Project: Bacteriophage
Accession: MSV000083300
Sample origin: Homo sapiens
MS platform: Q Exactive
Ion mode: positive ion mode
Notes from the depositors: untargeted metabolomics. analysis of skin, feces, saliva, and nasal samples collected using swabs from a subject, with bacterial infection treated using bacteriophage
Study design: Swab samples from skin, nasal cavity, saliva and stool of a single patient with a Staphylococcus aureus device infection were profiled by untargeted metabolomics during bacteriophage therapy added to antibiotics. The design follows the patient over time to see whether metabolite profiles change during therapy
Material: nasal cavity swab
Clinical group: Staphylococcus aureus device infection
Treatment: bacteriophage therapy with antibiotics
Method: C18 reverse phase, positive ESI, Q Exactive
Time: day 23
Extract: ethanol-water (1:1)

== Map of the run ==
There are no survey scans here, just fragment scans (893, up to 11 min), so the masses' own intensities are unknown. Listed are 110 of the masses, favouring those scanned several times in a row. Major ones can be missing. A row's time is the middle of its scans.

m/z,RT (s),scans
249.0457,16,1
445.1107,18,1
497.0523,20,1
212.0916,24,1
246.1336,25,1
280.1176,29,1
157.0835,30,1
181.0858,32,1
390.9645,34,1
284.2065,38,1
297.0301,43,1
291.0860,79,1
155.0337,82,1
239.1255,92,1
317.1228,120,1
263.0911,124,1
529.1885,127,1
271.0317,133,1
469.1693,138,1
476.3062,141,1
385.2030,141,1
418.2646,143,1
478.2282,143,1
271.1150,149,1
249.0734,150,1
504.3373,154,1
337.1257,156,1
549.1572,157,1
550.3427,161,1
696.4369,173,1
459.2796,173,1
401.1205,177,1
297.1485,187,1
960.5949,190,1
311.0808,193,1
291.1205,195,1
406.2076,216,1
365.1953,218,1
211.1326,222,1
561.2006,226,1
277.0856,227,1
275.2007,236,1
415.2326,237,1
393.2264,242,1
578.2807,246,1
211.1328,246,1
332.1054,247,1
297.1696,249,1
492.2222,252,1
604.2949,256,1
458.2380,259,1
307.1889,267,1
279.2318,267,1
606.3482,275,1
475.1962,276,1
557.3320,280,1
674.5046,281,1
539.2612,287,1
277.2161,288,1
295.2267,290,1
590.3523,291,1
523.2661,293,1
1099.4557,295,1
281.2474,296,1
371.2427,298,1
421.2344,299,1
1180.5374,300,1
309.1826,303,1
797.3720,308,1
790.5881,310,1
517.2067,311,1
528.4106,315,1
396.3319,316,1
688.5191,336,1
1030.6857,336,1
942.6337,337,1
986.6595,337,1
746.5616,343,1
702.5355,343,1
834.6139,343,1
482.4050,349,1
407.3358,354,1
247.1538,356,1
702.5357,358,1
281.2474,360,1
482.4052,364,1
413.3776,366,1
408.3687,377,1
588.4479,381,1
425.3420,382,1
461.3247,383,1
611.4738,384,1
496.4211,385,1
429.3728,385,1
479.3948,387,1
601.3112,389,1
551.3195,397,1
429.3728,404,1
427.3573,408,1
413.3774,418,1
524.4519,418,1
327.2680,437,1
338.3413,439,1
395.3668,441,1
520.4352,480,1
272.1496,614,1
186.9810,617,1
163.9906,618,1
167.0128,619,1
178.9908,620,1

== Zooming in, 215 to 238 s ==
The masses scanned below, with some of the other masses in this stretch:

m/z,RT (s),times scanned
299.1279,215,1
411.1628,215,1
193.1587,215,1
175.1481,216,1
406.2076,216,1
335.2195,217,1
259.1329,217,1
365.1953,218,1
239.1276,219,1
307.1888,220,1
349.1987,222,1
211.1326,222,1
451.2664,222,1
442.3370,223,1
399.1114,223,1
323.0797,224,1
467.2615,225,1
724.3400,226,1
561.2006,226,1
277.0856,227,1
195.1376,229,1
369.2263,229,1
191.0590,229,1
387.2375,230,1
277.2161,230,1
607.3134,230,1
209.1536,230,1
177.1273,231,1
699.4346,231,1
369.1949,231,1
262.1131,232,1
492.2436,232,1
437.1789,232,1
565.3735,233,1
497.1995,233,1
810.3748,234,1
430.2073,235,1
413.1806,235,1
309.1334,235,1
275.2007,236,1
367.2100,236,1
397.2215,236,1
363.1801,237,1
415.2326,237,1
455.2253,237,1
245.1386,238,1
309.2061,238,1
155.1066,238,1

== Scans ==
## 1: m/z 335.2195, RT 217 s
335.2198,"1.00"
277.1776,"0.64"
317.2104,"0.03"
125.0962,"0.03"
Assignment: Ion C18H32NaO4+, likely [M+Na]+ of C18H32O4; structure open. A better scan would help confirm this.

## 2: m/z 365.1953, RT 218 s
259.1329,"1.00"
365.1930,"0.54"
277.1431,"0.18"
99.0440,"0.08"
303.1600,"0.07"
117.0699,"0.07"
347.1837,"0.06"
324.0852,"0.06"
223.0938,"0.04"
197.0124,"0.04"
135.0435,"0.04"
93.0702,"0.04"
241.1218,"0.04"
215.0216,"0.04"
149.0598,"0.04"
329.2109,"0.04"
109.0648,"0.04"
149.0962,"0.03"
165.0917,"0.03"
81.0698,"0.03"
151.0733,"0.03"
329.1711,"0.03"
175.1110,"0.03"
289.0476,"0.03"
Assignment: Tentative formulas, best first: C20H29O6+, score 0.83. If right, neutral C20H28O6, [M+H]+. If C20H29O6+: assigned product ions: 303.1600 C18H23O4+, 277.1431 C16H21O4+, 259.1329 C16H19O3+, 135.0435 C8H7O2+, 117.0699 C9H9+, 99.0440 C5H7O2+. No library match.

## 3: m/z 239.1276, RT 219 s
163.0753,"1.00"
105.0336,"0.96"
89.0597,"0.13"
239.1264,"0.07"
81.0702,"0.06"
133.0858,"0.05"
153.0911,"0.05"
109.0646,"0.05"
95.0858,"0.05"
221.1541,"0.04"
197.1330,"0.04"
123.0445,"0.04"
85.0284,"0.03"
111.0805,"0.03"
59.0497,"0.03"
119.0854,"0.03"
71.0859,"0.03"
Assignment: Fragments: 163.0753 C10H11O2+, 153.0911 C9H13O2+, 133.0858 C6H13O3+, 105.0336 C7H5O+, 89.0597 C4H9O2+, 81.0702 C6H9+. Ion C13H19O4+, likely [M+H]+ of C13H18O4; structure open.

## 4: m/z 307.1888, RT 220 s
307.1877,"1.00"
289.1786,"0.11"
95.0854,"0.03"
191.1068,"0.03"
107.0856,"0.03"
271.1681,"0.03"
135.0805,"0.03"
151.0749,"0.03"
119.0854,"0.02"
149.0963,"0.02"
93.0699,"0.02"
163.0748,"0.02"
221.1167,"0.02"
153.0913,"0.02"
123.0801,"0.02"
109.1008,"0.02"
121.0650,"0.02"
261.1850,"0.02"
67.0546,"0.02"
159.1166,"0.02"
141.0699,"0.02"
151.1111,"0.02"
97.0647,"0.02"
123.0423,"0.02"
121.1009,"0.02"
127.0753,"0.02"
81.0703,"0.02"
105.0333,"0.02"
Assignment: Losses from the precursor: H2O to 289.1786, 2 H2O to 271.1681. Fragments with one fitting formula: 149.0963 C10H13O+, 135.0805 C9H11O+, 119.0854 C9H11+, 107.0856 C8H11+, 95.0854 C7H11+. No confident formula. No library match.

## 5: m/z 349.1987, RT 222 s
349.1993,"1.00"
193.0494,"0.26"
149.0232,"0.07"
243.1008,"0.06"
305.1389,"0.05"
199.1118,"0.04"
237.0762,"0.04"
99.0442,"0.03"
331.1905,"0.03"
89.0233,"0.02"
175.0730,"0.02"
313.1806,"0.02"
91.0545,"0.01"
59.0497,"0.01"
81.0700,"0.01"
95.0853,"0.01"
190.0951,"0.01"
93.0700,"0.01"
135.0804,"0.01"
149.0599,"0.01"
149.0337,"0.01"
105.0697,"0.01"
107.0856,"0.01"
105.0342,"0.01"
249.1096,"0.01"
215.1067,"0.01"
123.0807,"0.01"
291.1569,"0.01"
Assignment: Ion formula probably C18H30NaO5+.

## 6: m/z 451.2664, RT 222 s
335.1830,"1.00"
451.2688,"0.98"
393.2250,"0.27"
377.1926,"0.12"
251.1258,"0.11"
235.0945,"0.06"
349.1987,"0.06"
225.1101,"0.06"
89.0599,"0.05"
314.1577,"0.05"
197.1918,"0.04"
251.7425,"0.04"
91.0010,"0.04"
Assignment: Ion formula probably C23H40NaO7+. A better scan would help confirm this.

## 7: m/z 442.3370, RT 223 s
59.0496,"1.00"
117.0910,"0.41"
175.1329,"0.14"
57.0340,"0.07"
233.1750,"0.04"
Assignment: Assigned ions: 175.1329 C9H19O3+, 117.0910 C6H13O2+, 59.0496 C3H7O+, 57.0340 C3H5O+. Likely PPG (7), CC(O)COC(C)COC(C)COC(C)COC(C)COC(C)COC(C)CO (C21H44O8, [M+NH4]+). Class: Organooxygen compounds.
Ranked candidates for C21H44O8 [M+NH4]+:
- PPG (7), CC(O)COC(C)COC(C)COC(C)COC(C)COC(C)COC(C)CO: 0.86
- CC(O)COCC(C)OCC(C)OCC(C)OCC(C)OCC(C)OCC(C)O: 0.03
- none of these: 0.11

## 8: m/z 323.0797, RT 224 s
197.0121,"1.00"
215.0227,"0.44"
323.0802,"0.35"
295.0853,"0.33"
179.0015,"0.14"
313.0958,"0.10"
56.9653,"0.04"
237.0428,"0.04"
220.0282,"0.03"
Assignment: Reads as metal adduct ion.

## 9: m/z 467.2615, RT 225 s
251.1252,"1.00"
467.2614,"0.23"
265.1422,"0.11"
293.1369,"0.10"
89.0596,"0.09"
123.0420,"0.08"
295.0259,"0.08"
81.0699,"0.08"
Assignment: Ion formula probably C23H40NaO8+.

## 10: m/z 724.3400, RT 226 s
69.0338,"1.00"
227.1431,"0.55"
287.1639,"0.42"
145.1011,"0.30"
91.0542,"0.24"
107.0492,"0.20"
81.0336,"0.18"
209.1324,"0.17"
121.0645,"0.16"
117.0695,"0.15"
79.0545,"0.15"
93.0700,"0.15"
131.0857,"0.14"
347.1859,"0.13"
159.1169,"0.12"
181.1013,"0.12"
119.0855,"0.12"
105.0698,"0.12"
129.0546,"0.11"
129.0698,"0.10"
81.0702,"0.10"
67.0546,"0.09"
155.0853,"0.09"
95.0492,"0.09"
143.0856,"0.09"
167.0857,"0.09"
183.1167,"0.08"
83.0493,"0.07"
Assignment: Fragments: 227.1431 C16H19O+, 69.0338 C4H5O+. Ion formula probably C32H54NO17+.

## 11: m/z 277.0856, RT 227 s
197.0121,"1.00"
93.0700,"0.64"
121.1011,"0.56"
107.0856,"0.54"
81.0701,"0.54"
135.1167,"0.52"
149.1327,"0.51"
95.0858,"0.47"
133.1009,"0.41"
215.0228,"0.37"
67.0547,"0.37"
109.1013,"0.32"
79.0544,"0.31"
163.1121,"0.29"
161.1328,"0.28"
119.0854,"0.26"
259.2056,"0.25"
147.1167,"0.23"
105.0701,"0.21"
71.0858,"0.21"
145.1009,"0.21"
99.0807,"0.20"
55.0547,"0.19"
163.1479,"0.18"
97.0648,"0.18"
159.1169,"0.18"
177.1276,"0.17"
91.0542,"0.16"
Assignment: Fragments with one fitting formula: 135.1167 C10H15+, 121.1011 C9H13+, 107.0856 C8H11+, 93.0700 C7H9+, 81.0701 C6H9+. No confident formula. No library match.

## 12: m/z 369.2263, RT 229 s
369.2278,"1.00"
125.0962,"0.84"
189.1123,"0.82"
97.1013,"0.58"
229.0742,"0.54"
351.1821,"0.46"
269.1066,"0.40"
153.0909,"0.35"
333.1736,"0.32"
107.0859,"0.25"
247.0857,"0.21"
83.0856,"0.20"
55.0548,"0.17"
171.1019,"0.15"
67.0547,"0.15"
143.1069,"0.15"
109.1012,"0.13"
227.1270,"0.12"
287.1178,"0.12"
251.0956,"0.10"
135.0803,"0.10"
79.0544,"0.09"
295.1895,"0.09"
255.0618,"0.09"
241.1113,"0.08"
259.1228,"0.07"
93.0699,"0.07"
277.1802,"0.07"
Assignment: Composition C20H33O6+; not identified further. A better scan would help confirm this.

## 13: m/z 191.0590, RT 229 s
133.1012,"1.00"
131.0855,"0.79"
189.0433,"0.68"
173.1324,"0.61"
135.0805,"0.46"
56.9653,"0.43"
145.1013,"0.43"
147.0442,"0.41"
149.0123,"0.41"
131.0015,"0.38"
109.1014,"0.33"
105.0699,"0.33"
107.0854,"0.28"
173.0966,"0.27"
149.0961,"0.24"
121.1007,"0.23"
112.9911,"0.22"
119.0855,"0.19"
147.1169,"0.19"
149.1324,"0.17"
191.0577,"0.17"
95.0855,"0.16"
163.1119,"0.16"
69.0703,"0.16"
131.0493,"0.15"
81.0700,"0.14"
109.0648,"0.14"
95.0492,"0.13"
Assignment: Reads as calcium adduct ion (CaC6H15O4+).

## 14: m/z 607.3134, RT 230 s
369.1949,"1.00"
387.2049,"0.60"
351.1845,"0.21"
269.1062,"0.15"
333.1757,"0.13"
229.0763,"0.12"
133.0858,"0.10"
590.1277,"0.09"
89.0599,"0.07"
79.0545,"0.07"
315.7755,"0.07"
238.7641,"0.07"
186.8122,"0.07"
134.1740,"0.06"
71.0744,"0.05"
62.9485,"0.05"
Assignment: Composition C33H43N4O7+; not identified further. A better scan would help confirm this.

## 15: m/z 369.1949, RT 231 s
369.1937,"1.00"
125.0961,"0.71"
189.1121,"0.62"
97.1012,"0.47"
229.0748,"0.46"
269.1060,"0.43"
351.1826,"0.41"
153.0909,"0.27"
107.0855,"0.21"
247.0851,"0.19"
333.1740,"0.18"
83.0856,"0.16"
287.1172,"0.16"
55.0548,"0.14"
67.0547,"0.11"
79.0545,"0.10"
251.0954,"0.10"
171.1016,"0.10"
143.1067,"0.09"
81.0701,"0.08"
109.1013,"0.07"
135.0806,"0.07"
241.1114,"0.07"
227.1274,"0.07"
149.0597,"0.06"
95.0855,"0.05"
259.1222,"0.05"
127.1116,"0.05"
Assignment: Losses from the precursor: 2 H2O to 333.1740. Fragments with one fitting formula: 125.0961 C8H13O+, 107.0855 C8H11+, 97.1012 C7H13+, 83.0856 C6H11+, 67.0547 C5H7+. Tentative formulas, best first: C16H35O5P2+, score 0.17. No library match.

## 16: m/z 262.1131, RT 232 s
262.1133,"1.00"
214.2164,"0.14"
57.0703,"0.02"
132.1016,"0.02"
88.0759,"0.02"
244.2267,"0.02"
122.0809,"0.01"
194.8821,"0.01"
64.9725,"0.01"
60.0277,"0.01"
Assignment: Fragments with one fitting formula: 122.0809 C4H12NO3+, 57.0703 C4H9+. No confident formula. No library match.

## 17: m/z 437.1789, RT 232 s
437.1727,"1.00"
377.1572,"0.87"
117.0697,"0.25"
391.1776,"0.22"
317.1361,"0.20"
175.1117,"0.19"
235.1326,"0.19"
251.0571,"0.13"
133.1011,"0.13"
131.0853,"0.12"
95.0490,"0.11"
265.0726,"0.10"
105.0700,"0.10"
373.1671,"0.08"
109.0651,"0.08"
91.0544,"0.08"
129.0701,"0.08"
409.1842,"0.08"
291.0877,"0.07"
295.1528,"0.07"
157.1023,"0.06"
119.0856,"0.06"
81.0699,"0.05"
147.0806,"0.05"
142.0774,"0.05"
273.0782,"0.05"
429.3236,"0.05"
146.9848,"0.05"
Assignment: Losses from the precursor: C2H4O2 to 377.1572. Fragments with one fitting formula: 133.1011 C10H13+, 131.0853 C10H11+, 117.0697 C9H9+, 105.0700 C8H9+, 95.0490 C6H7O+. No confident formula. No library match.

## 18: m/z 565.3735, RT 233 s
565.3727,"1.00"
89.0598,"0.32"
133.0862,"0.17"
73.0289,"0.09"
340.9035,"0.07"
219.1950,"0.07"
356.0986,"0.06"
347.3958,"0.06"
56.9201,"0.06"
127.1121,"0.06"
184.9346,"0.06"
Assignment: Peaks explained: 219.1950 C12H27O3+, 73.0289 C3H5O2+. Ion formula probably C32H53O8+.
Ranked candidates for C32H52O8 [M+H]+:
- COCOc1ccc2c(c1)CC(CCCCOCCOCCOCCO)C1C2CCC2(C)C(OCOC)CCC12: 0.14
- none of these: 0.86

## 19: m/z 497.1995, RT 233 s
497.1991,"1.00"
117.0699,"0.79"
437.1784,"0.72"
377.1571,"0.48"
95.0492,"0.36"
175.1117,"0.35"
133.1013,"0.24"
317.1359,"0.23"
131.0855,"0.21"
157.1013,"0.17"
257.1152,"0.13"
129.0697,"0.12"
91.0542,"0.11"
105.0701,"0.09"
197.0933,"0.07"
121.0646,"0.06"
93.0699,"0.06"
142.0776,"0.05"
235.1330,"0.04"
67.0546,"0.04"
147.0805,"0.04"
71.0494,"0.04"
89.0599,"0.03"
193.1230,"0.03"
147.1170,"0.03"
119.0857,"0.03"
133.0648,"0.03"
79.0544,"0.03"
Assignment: Losses from the precursor: C2H4O2 to 437.1784, C6H12O6 to 317.1359. Peaks explained: 437.1784 C20H30NaO9+, 377.1571 C18H26NaO7+, 175.1117 C12H15O+, 133.1013 C10H13+, 117.0699 C9H9+, 95.0492 C6H7O+. Ion C22H34NaO11+, likely [M+Na]+ of C22H34O11; structure open.

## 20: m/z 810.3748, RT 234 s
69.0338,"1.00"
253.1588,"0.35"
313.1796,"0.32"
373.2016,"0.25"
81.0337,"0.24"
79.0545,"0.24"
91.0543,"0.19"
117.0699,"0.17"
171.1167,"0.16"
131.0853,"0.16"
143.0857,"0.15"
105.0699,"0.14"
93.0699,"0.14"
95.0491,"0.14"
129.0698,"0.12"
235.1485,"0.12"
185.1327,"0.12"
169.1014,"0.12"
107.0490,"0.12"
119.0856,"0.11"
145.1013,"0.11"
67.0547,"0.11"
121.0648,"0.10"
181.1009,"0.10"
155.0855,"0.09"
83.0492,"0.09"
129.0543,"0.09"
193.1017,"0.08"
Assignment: Fragments with one fitting formula: 117.0699 C9H9+, 91.0543 C7H7+, 81.0337 C5H5O+, 79.0545 C6H7+, 69.0338 C4H5O+. Commonly read as 91.0543 (benzyl or tropylium), though other structures fit. No confident formula. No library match.

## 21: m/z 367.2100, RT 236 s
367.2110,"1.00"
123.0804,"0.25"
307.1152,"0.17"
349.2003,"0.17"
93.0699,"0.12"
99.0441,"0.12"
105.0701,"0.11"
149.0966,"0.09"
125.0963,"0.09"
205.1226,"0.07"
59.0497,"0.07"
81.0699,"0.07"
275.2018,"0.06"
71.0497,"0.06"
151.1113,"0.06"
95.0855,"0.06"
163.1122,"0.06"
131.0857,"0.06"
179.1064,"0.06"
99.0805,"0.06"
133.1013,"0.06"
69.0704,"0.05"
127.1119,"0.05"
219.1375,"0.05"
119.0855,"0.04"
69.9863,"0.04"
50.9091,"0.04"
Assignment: Losses from the precursor: H2O to 349.2003. Ion formula probably C20H31O6+. A better scan would help confirm this.

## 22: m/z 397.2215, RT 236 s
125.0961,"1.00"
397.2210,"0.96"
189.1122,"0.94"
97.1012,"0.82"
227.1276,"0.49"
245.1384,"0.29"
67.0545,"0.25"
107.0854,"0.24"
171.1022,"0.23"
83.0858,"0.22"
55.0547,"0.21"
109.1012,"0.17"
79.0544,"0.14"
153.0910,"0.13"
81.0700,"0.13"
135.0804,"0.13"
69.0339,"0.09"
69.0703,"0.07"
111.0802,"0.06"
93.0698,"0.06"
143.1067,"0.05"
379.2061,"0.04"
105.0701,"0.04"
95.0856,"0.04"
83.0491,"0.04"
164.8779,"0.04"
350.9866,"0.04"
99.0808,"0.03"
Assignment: Ion formula probably C21H33O7+. This ion alone may not settle the call.

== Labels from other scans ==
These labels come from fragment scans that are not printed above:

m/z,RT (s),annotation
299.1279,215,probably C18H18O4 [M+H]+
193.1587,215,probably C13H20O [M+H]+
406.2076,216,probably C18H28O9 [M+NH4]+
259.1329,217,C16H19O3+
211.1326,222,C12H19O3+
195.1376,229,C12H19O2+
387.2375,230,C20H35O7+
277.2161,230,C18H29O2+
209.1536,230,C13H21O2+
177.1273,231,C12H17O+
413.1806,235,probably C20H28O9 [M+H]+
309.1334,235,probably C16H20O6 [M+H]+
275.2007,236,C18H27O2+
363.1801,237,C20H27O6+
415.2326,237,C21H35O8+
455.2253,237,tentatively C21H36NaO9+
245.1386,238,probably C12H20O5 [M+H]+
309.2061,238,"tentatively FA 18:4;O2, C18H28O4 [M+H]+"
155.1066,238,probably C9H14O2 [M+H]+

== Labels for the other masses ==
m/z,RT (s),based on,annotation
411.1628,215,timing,probably [M+Na]+ of the molecule that gives 406.2076 (C18H28O9)
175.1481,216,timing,probably [M+H-H2O]+ of the molecule that gives 193.1587 (C13H20O)
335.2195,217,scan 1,probably C18H32O4 [M+Na]+
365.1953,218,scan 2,unlabelled
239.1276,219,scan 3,probably C13H18O4 [M+H]+
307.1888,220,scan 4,unlabelled
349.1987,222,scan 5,tentatively C18H30NaO5+
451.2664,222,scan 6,tentatively C23H40NaO7+
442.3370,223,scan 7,"likely PPG (7), C21H44O8 [M+NH4]+, usually a lab contaminant"
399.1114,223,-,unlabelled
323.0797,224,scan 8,probably a metal adduct ion
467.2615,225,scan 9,tentatively C23H40NaO8+
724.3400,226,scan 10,tentatively C32H54NO17+
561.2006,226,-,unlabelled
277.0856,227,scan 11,unlabelled
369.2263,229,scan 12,probably C20H33O6+
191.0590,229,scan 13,probably a calcium adduct ion
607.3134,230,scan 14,probably C33H43N4O7+
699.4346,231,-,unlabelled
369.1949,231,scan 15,unlabelled
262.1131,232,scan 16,unlabelled
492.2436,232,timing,probably [M+NH4]+ of the molecule that gives 497.1995 (C22H34O11)
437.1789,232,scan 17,unlabelled
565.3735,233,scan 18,tentatively C32H53O8+
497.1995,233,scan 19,probably C22H34O11 [M+Na]+
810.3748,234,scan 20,unlabelled
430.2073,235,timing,probably [M+NH4]+ of the molecule that gives 413.1806 (C20H28O9)
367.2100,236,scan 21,tentatively C20H31O6+
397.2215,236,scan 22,tentatively C21H33O7+

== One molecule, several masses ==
- At 215 s, 2 masses probably come from one molecule, C13H20O: 193.1587 [M+H]+ and 175.1481 [M+H-H2O]+.
- At 216 s, 2 masses probably come from one molecule, C18H28O9: 406.2076 [M+NH4]+ and 411.1628 [M+Na]+.
- At 233 s, 2 masses probably come from one molecule, C22H34O11: 497.1995 [M+Na]+ and 492.2436 [M+NH4]+.
- At 235 s, 2 masses probably come from one molecule, C20H28O9: 413.1806 [M+H]+ and 430.2073 [M+NH4]+.